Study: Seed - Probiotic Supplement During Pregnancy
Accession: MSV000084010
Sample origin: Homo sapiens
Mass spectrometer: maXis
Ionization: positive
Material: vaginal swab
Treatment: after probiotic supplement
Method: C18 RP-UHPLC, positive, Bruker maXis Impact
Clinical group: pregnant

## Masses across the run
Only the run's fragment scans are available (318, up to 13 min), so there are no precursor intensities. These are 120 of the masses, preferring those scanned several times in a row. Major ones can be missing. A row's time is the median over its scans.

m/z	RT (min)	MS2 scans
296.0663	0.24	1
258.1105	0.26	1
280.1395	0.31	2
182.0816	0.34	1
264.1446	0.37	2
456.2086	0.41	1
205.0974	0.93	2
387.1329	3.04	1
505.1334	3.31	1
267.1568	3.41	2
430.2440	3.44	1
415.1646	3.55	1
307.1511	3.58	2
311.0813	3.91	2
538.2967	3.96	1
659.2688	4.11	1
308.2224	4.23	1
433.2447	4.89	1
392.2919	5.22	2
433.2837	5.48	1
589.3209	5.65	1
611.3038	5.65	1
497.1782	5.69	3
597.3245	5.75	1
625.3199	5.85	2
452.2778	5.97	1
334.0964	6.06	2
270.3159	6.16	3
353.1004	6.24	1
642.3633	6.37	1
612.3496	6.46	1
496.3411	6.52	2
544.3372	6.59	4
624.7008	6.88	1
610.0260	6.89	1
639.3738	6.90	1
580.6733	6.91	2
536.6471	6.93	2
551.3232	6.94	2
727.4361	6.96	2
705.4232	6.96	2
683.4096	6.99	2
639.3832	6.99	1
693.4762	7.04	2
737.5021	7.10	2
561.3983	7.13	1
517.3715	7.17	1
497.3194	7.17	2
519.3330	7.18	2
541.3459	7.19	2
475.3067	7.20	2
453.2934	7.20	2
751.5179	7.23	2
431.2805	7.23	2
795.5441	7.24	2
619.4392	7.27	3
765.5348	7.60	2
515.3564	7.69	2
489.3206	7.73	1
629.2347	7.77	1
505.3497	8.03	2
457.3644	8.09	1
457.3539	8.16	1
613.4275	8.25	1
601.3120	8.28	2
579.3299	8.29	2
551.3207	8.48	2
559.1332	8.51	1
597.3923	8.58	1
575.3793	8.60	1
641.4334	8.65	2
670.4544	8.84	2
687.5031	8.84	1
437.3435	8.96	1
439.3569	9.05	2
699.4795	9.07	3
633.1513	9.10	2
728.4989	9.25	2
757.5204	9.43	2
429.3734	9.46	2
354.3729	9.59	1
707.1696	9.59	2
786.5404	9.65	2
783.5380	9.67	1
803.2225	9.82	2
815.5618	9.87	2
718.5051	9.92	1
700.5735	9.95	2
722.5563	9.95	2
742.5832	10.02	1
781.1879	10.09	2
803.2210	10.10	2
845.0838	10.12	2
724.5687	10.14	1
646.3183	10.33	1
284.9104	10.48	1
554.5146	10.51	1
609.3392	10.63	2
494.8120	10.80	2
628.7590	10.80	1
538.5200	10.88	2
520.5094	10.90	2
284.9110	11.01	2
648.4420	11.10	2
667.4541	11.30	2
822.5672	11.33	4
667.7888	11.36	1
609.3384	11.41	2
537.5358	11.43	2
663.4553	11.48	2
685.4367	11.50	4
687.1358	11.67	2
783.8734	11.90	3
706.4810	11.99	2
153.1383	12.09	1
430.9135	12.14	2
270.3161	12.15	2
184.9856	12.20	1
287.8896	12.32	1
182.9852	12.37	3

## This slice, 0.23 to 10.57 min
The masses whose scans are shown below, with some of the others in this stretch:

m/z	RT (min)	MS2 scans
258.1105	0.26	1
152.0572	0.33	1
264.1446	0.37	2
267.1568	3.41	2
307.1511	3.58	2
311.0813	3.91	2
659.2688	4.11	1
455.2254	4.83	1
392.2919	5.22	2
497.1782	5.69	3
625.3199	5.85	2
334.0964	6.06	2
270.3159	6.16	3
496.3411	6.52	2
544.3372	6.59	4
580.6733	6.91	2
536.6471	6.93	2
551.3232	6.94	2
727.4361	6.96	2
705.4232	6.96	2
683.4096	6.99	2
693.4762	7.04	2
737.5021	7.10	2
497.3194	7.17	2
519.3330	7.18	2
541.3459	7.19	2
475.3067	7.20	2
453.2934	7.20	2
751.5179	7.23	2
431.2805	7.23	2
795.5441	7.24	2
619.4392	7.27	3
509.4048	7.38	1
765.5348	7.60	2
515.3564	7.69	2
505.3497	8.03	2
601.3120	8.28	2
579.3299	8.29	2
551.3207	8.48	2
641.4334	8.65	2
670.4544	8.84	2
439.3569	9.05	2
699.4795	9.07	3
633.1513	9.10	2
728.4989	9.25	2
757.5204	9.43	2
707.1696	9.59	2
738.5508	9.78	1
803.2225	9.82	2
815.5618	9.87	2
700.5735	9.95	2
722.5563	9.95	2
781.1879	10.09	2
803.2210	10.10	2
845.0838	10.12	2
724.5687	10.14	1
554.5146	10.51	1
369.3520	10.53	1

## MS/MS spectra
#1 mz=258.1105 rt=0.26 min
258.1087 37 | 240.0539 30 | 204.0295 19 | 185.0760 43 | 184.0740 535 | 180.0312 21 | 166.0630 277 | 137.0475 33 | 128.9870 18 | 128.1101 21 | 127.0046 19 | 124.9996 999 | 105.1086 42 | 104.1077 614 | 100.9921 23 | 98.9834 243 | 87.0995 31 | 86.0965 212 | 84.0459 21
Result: Peaks explained: 184.0740 C5H15NO4P+, 166.0630 C5H13NO3P+, 124.9996 C2H6O4P+, 104.1077 C5H14NO+. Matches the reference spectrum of Glycero-3-phosphocholine. Formula C8H20NO6P, ion [M+H]+, structure C[N+](C)(C)CCOP(=O)([O-])OCC(O)CO.

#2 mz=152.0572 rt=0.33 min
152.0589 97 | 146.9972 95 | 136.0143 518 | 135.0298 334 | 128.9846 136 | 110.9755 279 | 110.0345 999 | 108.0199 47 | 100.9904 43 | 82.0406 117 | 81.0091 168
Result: Fragment formulas: 135.0298 C5H3N4O+, 110.0345 C4H4N3O+, 108.0199 C4H2N3O+, 82.0406 C3H4N3+, 81.0091 C3HN2O+. The ion is C5H6N5O+. (p = 1.00)

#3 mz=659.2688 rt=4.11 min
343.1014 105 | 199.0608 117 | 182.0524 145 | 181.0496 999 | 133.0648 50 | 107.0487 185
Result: Assigned ions: 199.0608 C9H11O5+, 181.0496 C9H9O4+, 133.0648 C9H9O+, 107.0487 C7H7O+. The ion is C34H43O13+. (p = 0.91)

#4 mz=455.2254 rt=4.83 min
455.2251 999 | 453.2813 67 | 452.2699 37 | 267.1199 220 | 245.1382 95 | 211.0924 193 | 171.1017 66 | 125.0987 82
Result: Tentative composition C21H36NaO9+.

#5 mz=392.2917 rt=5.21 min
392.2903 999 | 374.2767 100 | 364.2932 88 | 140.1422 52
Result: The ion is C22H38N3O3+. A better scan would help confirm this.

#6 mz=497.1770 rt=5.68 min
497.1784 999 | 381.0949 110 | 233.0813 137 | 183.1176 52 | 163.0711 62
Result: Tentative composition C25H30NaO9+. A better scan would help confirm this. (p = 0.79)

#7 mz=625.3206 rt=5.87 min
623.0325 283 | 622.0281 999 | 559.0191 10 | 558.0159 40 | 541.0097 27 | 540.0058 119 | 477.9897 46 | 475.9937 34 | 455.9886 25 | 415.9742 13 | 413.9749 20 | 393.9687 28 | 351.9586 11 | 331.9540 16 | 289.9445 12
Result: The ion is C30H50NaO12+. This ion alone may not settle the call. Some main peaks are unassigned, so the spectrum may be mixed.

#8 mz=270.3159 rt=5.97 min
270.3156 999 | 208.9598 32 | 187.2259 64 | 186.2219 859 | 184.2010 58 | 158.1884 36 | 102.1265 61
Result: The ion is C18H40N+. (p = 0.98) Class: Organonitrogen compounds. A better scan would help confirm this.

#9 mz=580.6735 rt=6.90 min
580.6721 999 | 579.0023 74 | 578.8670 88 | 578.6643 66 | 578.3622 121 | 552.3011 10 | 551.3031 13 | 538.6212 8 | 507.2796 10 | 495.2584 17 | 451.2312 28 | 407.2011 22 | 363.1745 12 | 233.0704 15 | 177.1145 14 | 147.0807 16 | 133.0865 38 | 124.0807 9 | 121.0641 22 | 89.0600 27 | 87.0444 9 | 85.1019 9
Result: Low-mass fragments fit 133.0865 C6H13O3+, 89.0600 C4H9O2+, 87.0444 C4H7O2+. Possible markers: 133.0865 (polyethylene glycol unit), 89.0600 (polyethylene glycol unit).

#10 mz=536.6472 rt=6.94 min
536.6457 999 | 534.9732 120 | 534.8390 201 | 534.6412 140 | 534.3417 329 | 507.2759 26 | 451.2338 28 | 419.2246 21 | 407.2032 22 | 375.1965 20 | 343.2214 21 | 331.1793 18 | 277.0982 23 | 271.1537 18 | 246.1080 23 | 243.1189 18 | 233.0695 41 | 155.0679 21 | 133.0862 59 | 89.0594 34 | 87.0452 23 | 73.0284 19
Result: Low-mass fragments fit 133.0862 C6H13O3+, 89.0594 C4H9O2+, 73.0284 C3H5O2+. Possible markers: 133.0862 (polyethylene glycol unit).

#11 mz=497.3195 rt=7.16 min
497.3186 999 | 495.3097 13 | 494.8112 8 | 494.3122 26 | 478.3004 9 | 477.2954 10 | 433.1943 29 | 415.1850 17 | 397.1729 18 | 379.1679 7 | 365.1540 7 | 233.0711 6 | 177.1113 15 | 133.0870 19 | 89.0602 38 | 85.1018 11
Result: Low-mass fragments fit 89.0602 C4H9O2+, 85.1018 C6H13+. Possible markers: 89.0602 (polyethylene glycol unit).

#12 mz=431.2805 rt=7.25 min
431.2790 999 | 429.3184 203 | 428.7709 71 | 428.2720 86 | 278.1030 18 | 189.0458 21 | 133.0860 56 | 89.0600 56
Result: Low-mass fragments fit 133.0860 C6H13O3+, 89.0600 C4H9O2+. Possible markers: 133.0860 (polyethylene glycol unit), 89.0600 (polyethylene glycol unit).

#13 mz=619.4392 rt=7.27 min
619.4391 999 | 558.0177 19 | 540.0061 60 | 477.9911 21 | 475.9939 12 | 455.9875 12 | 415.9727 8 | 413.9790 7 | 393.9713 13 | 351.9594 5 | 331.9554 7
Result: The ion is C31H64NaO10+. This ion alone may not settle the call.

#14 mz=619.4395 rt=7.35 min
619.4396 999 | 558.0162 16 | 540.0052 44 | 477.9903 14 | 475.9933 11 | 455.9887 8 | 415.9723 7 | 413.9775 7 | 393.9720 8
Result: Tentative composition C31H64NaO10+. This ion alone may not settle the call.

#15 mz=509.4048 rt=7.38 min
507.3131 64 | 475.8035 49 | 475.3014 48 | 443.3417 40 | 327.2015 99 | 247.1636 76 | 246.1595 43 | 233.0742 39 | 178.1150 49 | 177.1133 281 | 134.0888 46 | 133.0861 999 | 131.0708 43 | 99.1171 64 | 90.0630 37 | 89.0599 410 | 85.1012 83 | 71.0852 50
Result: Assigned ions: 327.2015 C14H31O8+, 99.1171 C7H15+, 85.1012 C6H13+. Ion C27H57O8+, likely [M+H]+ of C27H56O8; structure open. (p = 0.92). Class: Organooxygen compounds.
Structure candidates for C27H56O8 [M+H]+, most likely first:
CCCCCCCCCCCCCOCCOCCOCCOCCOCCOCCOCCO (0.17)
CCCCCCCCCCCC(C)OCCOCCOCCOCCOCCOCCOCCO (in silico) (0.08)
CC(C)CCCCCCCCCCOCCOCCOCCOCCOCCOCCOCCO (0.04)
other (0.71)

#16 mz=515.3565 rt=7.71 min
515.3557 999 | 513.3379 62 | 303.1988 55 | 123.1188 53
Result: Tentative composition C26H52NaO8+.

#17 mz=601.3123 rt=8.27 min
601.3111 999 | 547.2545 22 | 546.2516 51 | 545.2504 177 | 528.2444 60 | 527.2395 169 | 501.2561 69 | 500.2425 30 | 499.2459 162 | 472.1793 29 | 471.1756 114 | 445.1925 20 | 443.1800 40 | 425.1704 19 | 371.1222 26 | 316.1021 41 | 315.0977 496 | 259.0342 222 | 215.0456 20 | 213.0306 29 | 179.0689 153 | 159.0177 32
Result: Assigned product ions: 545.2504 C24H43NaO10P+, 527.2395 C24H41NaO9P+, 499.2459 C25H40O8P+, 315.0977 C12H21NaO6P+, 259.0342 C8H13NaO6P+, 179.0689 C8H12NaO3+. Ion C28H51NaO10P+, likely [M+Na]+ of C28H51O10P; structure open. (p = 0.85)

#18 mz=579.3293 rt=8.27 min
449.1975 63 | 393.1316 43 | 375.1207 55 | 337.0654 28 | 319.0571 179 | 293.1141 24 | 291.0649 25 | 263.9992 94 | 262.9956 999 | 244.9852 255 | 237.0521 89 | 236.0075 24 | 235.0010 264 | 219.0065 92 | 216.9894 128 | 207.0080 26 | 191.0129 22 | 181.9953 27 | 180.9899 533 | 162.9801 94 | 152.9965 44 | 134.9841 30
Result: Appears at about the same time as scan 17, and together they fit one molecule, C28H51O10P, as [M+Na]+ there and [M+H]+ here. The ion is then C28H52O10P+.

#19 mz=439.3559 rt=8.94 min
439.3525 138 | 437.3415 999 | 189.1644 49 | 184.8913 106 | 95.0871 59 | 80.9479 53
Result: Tentative composition C30H47O2+. A better scan would help confirm this.

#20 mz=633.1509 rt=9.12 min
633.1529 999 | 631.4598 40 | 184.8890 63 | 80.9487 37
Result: Reads as siloxane background ion. A better scan would help confirm this. (p = 0.93)

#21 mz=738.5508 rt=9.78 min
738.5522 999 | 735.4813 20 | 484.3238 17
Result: The ion is C40H77NNaO9+. This ion alone may not settle the call.

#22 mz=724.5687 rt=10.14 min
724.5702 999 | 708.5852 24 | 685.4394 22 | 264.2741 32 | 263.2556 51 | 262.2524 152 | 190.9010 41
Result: The ion is C40H79NNaO8+. This ion alone may not settle the call.

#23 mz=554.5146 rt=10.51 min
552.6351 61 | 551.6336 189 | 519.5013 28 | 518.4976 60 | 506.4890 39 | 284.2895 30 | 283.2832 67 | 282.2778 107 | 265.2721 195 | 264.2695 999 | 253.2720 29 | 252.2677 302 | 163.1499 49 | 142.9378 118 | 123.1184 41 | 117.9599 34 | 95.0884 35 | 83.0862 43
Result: Tentative composition C34H68NO4+. This ion alone may not settle the call. (p = 0.77)

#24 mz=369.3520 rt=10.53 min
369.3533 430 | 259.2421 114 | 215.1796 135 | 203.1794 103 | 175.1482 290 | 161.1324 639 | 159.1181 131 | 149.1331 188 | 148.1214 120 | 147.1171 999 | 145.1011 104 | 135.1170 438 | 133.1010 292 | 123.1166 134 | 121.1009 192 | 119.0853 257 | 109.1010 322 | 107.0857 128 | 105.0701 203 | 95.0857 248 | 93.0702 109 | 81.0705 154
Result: Fragment formulas: 161.1324 C12H17+, 147.1171 C11H15+, 135.1170 C10H15+. The ion is C27H45+. (p = 1.00)

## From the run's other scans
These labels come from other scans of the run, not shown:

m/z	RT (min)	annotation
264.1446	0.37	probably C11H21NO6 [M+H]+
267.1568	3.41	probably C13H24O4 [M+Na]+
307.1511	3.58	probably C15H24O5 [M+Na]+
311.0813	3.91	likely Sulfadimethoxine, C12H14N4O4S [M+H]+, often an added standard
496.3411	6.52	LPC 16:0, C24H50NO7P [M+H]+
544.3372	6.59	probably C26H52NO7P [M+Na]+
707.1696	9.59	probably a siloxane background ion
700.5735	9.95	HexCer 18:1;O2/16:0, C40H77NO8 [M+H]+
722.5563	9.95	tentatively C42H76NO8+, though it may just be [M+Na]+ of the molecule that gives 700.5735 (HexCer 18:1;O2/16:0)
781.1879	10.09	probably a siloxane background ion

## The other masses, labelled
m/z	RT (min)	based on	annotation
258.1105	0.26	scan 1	putatively Glycero-3-phosphocholine, C8H20NO6P [M+H]+
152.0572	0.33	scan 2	C5H6N5O+
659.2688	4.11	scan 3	C34H43O13+
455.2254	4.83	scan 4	tentatively C21H36NaO9+
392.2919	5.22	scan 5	probably C22H38N3O3+
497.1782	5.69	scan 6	tentatively C25H30NaO9+
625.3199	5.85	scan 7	probably C30H50NaO12+ (the spectrum may be mixed)
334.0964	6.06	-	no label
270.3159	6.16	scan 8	probably C18H40N+
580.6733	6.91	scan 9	no label
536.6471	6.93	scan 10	no label
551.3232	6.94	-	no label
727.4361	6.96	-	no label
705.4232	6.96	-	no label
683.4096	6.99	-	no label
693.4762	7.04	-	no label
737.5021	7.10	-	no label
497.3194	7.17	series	probably a PEG-type polymer or detergent, in a series with steps of C2H4O
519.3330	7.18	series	probably a PEG-type polymer or detergent, in a series with steps of C2H4O
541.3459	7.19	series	probably a PEG-type polymer or detergent, in a series with steps of C2H4O
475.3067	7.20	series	probably a PEG-type polymer or detergent, in a series with steps of C2H4O
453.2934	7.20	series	probably a PEG-type polymer or detergent, in a series with steps of C2H4O
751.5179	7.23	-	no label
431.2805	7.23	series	probably a PEG-type polymer or detergent, in a series with steps of C2H4O
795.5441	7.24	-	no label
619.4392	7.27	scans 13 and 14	probably C31H64NaO10+
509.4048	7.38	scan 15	probably C27H56O8 [M+H]+
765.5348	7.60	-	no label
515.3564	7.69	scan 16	tentatively C26H52NaO8+
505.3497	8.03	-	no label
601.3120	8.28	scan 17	probably C28H51O10P [M+Na]+
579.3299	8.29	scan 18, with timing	probably [M+H]+ of the molecule that gives 601.3120 (C28H51O10P)
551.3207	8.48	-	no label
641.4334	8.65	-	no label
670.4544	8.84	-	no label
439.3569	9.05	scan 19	tentatively C30H47O2+
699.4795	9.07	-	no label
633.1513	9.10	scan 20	probably a siloxane background ion
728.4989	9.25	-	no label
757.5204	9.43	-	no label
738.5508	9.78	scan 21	probably C40H77NNaO9+
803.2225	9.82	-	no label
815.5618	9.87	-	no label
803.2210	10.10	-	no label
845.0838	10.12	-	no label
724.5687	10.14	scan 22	probably C40H79NNaO8+
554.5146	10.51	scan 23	tentatively C34H68NO4+
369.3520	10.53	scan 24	C27H45+

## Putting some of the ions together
- At 8.28 min, 2 masses probably come from one molecule, C28H51O10P: 601.3120 [M+Na]+ and 579.3299 [M+H]+.